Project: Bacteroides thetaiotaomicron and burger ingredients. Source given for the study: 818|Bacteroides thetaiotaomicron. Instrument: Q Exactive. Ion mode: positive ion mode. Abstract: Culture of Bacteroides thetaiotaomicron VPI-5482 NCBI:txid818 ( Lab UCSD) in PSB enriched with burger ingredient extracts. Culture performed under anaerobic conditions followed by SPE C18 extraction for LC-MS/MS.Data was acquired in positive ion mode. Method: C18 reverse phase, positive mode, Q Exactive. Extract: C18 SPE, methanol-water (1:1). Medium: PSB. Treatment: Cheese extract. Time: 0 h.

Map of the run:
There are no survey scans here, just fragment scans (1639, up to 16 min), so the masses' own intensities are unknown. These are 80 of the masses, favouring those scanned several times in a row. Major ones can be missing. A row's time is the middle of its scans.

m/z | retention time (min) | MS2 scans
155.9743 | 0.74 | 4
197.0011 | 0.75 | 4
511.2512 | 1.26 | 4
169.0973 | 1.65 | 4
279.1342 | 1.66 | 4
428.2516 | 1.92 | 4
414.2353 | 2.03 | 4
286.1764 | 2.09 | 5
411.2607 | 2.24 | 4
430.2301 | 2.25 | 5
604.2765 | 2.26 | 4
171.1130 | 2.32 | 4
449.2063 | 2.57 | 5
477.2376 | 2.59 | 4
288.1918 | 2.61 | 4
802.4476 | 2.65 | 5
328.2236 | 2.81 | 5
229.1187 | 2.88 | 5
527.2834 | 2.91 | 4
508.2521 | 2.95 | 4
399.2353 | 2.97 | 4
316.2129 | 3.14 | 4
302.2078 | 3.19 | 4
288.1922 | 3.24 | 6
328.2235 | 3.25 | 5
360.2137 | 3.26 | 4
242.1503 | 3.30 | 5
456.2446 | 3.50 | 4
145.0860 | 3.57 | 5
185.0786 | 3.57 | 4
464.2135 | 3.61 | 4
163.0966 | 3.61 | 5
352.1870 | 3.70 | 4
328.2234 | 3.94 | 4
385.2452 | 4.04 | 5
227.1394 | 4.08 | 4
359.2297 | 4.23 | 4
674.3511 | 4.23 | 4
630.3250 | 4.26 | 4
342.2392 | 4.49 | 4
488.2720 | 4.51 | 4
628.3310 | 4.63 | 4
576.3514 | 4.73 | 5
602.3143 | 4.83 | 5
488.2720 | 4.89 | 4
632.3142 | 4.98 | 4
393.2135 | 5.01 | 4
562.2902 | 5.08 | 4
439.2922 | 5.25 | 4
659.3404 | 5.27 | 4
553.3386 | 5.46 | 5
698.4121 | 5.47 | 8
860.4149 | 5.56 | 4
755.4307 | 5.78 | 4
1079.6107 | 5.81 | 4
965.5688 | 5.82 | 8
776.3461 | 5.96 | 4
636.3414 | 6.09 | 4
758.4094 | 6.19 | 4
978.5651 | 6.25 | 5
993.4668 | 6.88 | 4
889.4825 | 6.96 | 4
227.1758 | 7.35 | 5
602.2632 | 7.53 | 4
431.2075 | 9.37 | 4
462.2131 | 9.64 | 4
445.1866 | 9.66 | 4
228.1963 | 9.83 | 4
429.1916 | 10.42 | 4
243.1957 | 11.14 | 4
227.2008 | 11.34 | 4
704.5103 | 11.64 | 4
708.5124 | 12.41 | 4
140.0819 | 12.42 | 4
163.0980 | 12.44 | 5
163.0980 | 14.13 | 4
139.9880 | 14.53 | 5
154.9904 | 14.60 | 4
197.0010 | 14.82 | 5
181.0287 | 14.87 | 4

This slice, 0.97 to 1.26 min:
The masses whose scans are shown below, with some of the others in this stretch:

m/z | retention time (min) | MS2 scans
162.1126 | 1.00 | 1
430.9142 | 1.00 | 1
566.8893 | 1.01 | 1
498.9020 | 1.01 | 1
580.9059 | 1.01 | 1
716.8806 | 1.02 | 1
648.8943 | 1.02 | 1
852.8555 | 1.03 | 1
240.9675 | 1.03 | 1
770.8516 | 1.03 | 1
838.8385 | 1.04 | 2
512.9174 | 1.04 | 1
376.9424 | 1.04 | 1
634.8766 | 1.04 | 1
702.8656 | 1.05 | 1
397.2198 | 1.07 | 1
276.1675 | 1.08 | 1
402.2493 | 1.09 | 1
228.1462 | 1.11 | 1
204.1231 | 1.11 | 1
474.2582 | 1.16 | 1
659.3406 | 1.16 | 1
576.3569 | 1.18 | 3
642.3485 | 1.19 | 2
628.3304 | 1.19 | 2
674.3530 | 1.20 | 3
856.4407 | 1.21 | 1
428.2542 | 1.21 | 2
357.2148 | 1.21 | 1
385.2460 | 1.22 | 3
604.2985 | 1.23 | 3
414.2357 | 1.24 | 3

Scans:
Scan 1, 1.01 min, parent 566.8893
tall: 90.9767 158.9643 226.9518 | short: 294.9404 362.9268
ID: Reads as salt cluster ion. Confidence 0.80.

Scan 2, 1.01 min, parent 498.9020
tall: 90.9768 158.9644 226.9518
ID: Reads as salt cluster ion. Confidence 0.96.

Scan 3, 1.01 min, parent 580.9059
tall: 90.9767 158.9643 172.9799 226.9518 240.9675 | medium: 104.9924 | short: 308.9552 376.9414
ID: Reads as inorganic or metal-containing ion. Confidence 0.80.

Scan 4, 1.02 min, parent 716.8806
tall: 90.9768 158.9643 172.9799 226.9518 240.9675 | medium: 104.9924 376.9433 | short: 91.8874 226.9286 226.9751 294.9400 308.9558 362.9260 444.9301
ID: Reads as salt cluster ion (C11H12O20Na11+). Confidence 0.76.

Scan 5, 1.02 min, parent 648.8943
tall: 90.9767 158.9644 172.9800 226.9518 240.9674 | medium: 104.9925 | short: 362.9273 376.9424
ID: Reads as inorganic or metal-containing ion. Confidence 0.80.

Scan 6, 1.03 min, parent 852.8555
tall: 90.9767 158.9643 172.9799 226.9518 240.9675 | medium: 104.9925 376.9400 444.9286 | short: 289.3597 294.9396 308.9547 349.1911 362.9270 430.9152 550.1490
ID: Reads as salt cluster ion (C13H14O24Na13+). Confidence 0.70.

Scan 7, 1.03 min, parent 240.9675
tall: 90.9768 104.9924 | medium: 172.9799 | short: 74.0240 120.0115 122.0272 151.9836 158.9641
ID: Reads as salt cluster ion (C4H3O4F3Na3+). Confidence 0.97.

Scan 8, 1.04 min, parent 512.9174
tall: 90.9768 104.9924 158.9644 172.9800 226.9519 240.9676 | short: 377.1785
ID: Reads as inorganic or metal-containing ion. Confidence 0.80.

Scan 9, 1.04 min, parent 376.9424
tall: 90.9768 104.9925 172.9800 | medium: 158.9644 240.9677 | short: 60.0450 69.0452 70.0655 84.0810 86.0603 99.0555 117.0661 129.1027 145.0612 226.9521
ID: Reads as salt cluster ion (C6H3O6F6Na4+). Confidence 0.94.

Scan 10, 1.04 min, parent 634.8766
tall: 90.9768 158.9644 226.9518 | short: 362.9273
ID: Reads as salt cluster ion. Confidence 0.80.

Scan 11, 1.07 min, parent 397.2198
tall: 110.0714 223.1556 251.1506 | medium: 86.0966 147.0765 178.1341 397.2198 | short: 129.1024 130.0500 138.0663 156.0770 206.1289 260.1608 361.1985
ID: [M+H]+ of C17H28N6O5; a weak lead is CCC(C)C(NC(=O)C(N)Cc1cnc[nH]1)C(=O)NC(CCC(N)=O)C(=O)O or something close to it. Confidence 0.52. Class: Polypeptides.
Candidates for C17H28N6O5 [M+H]+, with the chance of each:
- CCC(C)C(NC(=O)C(N)Cc1cnc[nH]1)C(=O)NC(CCC(N)=O)C(=O)O 18%
- CC(C)CC(NC(=O)C(N)Cc1cnc[nH]1)C(=O)NC(CCC(N)=O)C(=O)O 10%
- not listed 72%
Peak formulas, by exact mass:
- m/z 397.2198 C17H29N6O5+ (precursor)
- m/z 260.1608 C11H22N3O4+
- m/z 251.1506 C12H19N4O2+
- m/z 223.1556 C11H19N4O+
- m/z 206.1289 C11H16N3O+
- m/z 178.1341 C10H16N3+
- m/z 147.0765 C5H11N2O3+
- m/z 138.0663 C6H8N3O+
- m/z 130.0500 C5H8NO3+
- m/z 110.0714 C5H8N3+
- m/z 86.0966 C5H12N+

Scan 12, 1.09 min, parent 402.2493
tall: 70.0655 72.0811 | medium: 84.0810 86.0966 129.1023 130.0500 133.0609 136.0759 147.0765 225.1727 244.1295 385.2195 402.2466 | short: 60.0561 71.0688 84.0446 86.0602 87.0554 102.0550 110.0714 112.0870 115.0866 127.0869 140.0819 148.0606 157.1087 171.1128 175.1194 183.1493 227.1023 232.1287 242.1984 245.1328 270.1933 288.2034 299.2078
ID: Ion formula probably C20H36NO7+. The call may need more than this one scan. Confidence 0.57.

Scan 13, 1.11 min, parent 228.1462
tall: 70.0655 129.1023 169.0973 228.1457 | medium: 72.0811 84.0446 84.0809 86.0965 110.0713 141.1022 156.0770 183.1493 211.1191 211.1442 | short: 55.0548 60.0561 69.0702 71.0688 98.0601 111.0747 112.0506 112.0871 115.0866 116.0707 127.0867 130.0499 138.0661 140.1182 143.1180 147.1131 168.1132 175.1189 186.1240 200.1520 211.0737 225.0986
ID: Likely formula C9H17N5O2 ([M+H]+, ion C9H18N5O2+). A better scan would help confirm this. Confidence 0.87.
Candidates for C9H17N5O2 [M+H]+, with the chance of each:
- CC1NC(=O)C(CCCNC(=N)N)NC1=O (in silico) 11%
- not listed 89%
Peak formulas, by exact mass:
- m/z 228.1457 C9H18N5O2+ (precursor)
- m/z 211.1191 C9H15N4O2+
- m/z 169.0973 C8H13N2O2+
- m/z 168.1132 C8H14N3O+
- m/z 156.0770 C6H10N3O2+
- m/z 141.1022 C7H13N2O+
- m/z 129.1023 C6H13N2O+
- m/z 127.0867 C6H11N2O+
- m/z 116.0707 C5H10NO2+
- m/z 115.0866 C5H11N2O+
- m/z 112.0506 C4H6N3O+
- m/z 110.0713 C5H8N3+
- m/z 98.0601 C5H8NO+
- m/z 86.0965 C5H12N+
- m/z 84.0809 C5H10N+
- m/z 84.0446 C4H6NO+
- m/z 72.0811 C4H10N+
- m/z 70.0655 C4H8N+

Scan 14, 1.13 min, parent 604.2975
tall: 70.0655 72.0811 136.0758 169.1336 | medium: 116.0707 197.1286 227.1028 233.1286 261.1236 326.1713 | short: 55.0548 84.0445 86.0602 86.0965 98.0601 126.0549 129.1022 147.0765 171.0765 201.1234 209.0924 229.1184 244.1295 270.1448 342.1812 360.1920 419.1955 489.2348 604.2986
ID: [M+H]+ of C29H41N5O9; a weak lead is beta-casochemotide-1, CC(C)C(NC(=O)C1CCCN1C(=O)C(N)Cc1ccc(O)cc1)C(=O)NC(CCC(=O)O)C(=O)N1CCCC1C(=O)O or something close to it. Confidence 0.53. Class: Polypeptides.
Candidates for C29H41N5O9 [M+H]+, with the chance of each:
- beta-casochemotide-1, CC(C)C(NC(=O)C1CCCN1C(=O)C(N)Cc1ccc(O)cc1)C(=O)NC(CCC(=O)O)C(=O)N1CCCC1C(=O)O 45%
- not listed 55%
Peak formulas, by exact mass:
- m/z 604.2986 C29H42N5O9+ (precursor)
- m/z 489.2348 C24H33N4O7+
- m/z 360.1920 C19H26N3O4+
- m/z 326.1713 C15H24N3O5+
- m/z 261.1236 C14H17N2O3+
- m/z 233.1286 C13H17N2O2+
- m/z 229.1184 C10H17N2O4+
- m/z 227.1028 C10H15N2O4+
- m/z 197.1286 C10H17N2O2+
- m/z 171.0765 C7H11N2O3+
- m/z 169.1336 C9H17N2O+
- m/z 136.0758 C8H10NO+
- m/z 116.0707 C5H10NO2+
- m/z 72.0811 C4H10N+
- m/z 70.0655 C4H8N+

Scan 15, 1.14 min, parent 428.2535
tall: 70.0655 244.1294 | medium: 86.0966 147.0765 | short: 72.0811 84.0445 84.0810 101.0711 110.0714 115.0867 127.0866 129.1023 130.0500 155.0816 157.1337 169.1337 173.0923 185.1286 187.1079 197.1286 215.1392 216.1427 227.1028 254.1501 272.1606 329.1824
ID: By mass alone: 169.1337 C9H17N2O+, 157.1337 C8H17N2O+, 155.0816 C7H11N2O2+, 147.0765 C5H11N2O3+, 130.0500 C5H8NO3+, 129.1023 C6H13N2O+, 86.0966 C5H12N+, 72.0811 C4H10N+, 70.0655 C4H8N+.

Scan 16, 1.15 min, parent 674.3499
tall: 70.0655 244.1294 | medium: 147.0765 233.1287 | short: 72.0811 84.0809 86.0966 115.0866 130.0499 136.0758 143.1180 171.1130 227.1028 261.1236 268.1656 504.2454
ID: [M+H]+ of C32H47N7O9; a weak lead is CC(N)C(=O)NC(C(=O)N1CCCC1C(=O)NC(Cc1ccc(O)cc1)C(=O)N1CCCC1C(=O)NC(CCC(N)=O)C(=O)O)C(C)C or something close to it. Confidence 0.52. Class: Carboxylic acids and derivatives.
Candidates for C32H47N7O9 [M+H]+, with the chance of each:
- CC(N)C(=O)NC(C(=O)N1CCCC1C(=O)NC(Cc1ccc(O)cc1)C(=O)N1CCCC1C(=O)NC(CCC(N)=O)C(=O)O)C(C)C 34%
- not listed 66%
Peak formulas, by exact mass:
- m/z 261.1236 C14H17N2O3+
- m/z 244.1294 C10H18N3O4+
- m/z 233.1287 C13H17N2O2+
- m/z 227.1028 C10H15N2O4+
- m/z 147.0765 C5H11N2O3+
- m/z 143.1180 C7H15N2O+
- m/z 130.0499 C5H8NO3+
- m/z 72.0811 C4H10N+
- m/z 70.0655 C4H8N+

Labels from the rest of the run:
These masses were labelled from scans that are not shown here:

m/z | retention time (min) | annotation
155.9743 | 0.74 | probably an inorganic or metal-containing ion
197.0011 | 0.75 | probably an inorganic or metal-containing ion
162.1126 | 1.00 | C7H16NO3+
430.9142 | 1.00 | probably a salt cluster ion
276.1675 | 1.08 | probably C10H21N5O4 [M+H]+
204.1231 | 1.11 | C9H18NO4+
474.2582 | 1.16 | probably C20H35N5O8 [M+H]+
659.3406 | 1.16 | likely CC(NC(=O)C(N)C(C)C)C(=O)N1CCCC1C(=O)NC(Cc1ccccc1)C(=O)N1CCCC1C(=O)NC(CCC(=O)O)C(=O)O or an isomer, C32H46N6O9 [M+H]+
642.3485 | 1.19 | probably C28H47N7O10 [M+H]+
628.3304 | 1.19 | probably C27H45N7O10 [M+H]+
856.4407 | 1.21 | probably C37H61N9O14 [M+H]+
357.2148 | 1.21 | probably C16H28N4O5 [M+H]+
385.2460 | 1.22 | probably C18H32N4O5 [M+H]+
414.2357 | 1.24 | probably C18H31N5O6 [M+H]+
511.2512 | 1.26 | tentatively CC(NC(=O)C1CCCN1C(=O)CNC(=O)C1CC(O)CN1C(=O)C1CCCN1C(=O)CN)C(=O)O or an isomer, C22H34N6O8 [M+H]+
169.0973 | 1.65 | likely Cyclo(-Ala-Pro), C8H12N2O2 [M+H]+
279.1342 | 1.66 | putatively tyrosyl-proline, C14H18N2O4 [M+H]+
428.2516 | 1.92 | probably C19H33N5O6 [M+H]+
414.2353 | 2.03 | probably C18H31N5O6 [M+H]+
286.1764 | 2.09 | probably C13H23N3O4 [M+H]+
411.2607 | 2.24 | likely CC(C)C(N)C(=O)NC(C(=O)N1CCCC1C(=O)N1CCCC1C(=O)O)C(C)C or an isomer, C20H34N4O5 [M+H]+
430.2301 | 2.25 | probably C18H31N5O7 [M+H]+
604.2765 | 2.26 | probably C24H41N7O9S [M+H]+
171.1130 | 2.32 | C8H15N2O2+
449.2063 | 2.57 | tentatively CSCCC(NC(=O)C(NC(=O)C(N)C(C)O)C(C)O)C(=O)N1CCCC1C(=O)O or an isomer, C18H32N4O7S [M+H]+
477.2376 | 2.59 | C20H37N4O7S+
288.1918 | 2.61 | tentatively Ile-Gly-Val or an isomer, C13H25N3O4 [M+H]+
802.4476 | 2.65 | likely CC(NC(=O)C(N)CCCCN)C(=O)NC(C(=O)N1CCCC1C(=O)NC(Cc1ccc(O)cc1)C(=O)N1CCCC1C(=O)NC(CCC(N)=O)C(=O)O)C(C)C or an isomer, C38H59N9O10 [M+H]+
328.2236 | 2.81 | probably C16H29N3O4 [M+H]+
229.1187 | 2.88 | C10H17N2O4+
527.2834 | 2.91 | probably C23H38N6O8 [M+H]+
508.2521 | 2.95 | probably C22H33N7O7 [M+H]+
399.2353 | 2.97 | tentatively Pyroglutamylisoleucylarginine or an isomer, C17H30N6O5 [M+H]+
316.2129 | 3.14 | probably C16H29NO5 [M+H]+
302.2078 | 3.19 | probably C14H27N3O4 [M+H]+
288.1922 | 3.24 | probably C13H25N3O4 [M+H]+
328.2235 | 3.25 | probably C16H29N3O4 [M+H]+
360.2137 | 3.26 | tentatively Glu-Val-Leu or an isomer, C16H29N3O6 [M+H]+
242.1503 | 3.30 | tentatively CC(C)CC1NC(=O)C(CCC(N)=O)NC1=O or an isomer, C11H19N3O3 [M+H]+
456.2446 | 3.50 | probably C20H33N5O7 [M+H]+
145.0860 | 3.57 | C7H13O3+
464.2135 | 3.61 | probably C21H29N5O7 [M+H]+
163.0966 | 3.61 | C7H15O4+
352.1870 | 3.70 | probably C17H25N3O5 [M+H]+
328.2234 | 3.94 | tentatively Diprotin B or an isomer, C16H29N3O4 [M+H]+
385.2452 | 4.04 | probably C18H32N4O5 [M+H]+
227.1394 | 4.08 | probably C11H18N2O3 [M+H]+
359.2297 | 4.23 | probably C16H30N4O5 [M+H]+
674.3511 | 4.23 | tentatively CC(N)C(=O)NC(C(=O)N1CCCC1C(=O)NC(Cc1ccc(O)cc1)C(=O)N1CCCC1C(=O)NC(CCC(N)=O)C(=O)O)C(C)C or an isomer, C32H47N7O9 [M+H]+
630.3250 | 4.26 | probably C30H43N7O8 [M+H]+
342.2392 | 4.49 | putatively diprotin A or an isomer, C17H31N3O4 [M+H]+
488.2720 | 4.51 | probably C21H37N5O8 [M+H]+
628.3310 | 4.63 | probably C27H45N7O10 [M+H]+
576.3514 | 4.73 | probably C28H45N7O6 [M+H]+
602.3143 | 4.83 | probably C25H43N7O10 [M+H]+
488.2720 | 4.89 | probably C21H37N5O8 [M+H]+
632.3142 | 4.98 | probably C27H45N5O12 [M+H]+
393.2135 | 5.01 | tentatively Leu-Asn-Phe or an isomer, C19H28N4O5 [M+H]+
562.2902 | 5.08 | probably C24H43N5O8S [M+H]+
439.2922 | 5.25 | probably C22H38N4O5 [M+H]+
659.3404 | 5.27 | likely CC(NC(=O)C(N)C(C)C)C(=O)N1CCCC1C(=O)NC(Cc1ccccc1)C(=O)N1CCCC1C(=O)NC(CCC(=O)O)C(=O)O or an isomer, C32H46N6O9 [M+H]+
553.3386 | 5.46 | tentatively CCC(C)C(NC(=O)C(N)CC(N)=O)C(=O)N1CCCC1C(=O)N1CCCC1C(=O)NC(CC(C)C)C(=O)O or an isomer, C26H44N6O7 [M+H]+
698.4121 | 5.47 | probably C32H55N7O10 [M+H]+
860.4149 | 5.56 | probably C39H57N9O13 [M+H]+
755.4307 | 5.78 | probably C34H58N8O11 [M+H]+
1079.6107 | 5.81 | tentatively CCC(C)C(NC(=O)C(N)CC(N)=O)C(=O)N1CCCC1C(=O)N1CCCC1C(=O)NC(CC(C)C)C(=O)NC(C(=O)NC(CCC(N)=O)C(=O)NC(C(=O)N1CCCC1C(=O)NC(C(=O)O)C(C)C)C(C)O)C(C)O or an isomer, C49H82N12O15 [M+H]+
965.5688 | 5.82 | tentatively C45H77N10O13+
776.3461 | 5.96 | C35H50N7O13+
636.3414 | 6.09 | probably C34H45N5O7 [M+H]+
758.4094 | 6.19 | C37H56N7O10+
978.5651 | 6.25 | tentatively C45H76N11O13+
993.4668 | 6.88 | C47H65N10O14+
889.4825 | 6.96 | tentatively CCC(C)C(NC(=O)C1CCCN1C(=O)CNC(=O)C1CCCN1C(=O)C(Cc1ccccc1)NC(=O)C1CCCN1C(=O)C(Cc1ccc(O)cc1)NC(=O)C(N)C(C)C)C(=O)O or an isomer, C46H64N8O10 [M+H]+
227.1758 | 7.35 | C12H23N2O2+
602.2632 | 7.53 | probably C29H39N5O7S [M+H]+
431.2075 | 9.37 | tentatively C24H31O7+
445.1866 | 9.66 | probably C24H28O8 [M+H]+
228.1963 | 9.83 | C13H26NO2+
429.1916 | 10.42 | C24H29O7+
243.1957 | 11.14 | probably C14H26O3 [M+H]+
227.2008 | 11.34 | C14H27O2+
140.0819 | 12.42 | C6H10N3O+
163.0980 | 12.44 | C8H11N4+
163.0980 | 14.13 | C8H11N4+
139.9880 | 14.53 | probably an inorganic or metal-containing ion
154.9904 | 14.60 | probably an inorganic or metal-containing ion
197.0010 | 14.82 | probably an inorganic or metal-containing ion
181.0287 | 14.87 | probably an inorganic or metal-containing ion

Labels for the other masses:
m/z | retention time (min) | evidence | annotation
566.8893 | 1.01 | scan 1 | probably a salt cluster ion
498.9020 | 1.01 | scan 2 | probably a salt cluster ion
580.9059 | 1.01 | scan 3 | probably an inorganic or metal-containing ion
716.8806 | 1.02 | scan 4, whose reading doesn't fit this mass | not assigned
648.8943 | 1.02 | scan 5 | probably an inorganic or metal-containing ion
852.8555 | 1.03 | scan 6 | probably a salt cluster ion
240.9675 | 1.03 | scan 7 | probably a salt cluster ion
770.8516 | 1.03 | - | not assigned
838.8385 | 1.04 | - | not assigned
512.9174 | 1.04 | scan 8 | probably an inorganic or metal-containing ion
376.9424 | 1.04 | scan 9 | probably a salt cluster ion
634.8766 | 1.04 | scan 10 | probably a salt cluster ion
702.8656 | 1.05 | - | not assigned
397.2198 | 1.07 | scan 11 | tentatively CCC(C)C(NC(=O)C(N)Cc1cnc[nH]1)C(=O)NC(CCC(N)=O)C(=O)O or an isomer, C17H28N6O5 [M+H]+
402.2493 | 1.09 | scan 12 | tentatively C20H36NO7+
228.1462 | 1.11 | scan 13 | probably C9H17N5O2 [M+H]+
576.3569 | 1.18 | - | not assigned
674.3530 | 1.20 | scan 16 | tentatively CC(N)C(=O)NC(C(=O)N1CCCC1C(=O)NC(Cc1ccc(O)cc1)C(=O)N1CCCC1C(=O)NC(CCC(N)=O)C(=O)O)C(C)C or an isomer, C32H47N7O9 [M+H]+
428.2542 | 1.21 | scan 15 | not assigned
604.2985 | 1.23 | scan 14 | tentatively beta-casochemotide-1 or an isomer, C29H41N5O9 [M+H]+
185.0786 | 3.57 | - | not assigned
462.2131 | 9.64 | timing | probably [M+NH4]+ of the molecule that gives 445.1866 (C24H28O8)
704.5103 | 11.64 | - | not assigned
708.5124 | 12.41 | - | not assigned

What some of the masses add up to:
- At 9.66 min, 2 masses probably come from one molecule, C24H28O8: 445.1866 [M+H]+ and 462.2131 [M+NH4]+.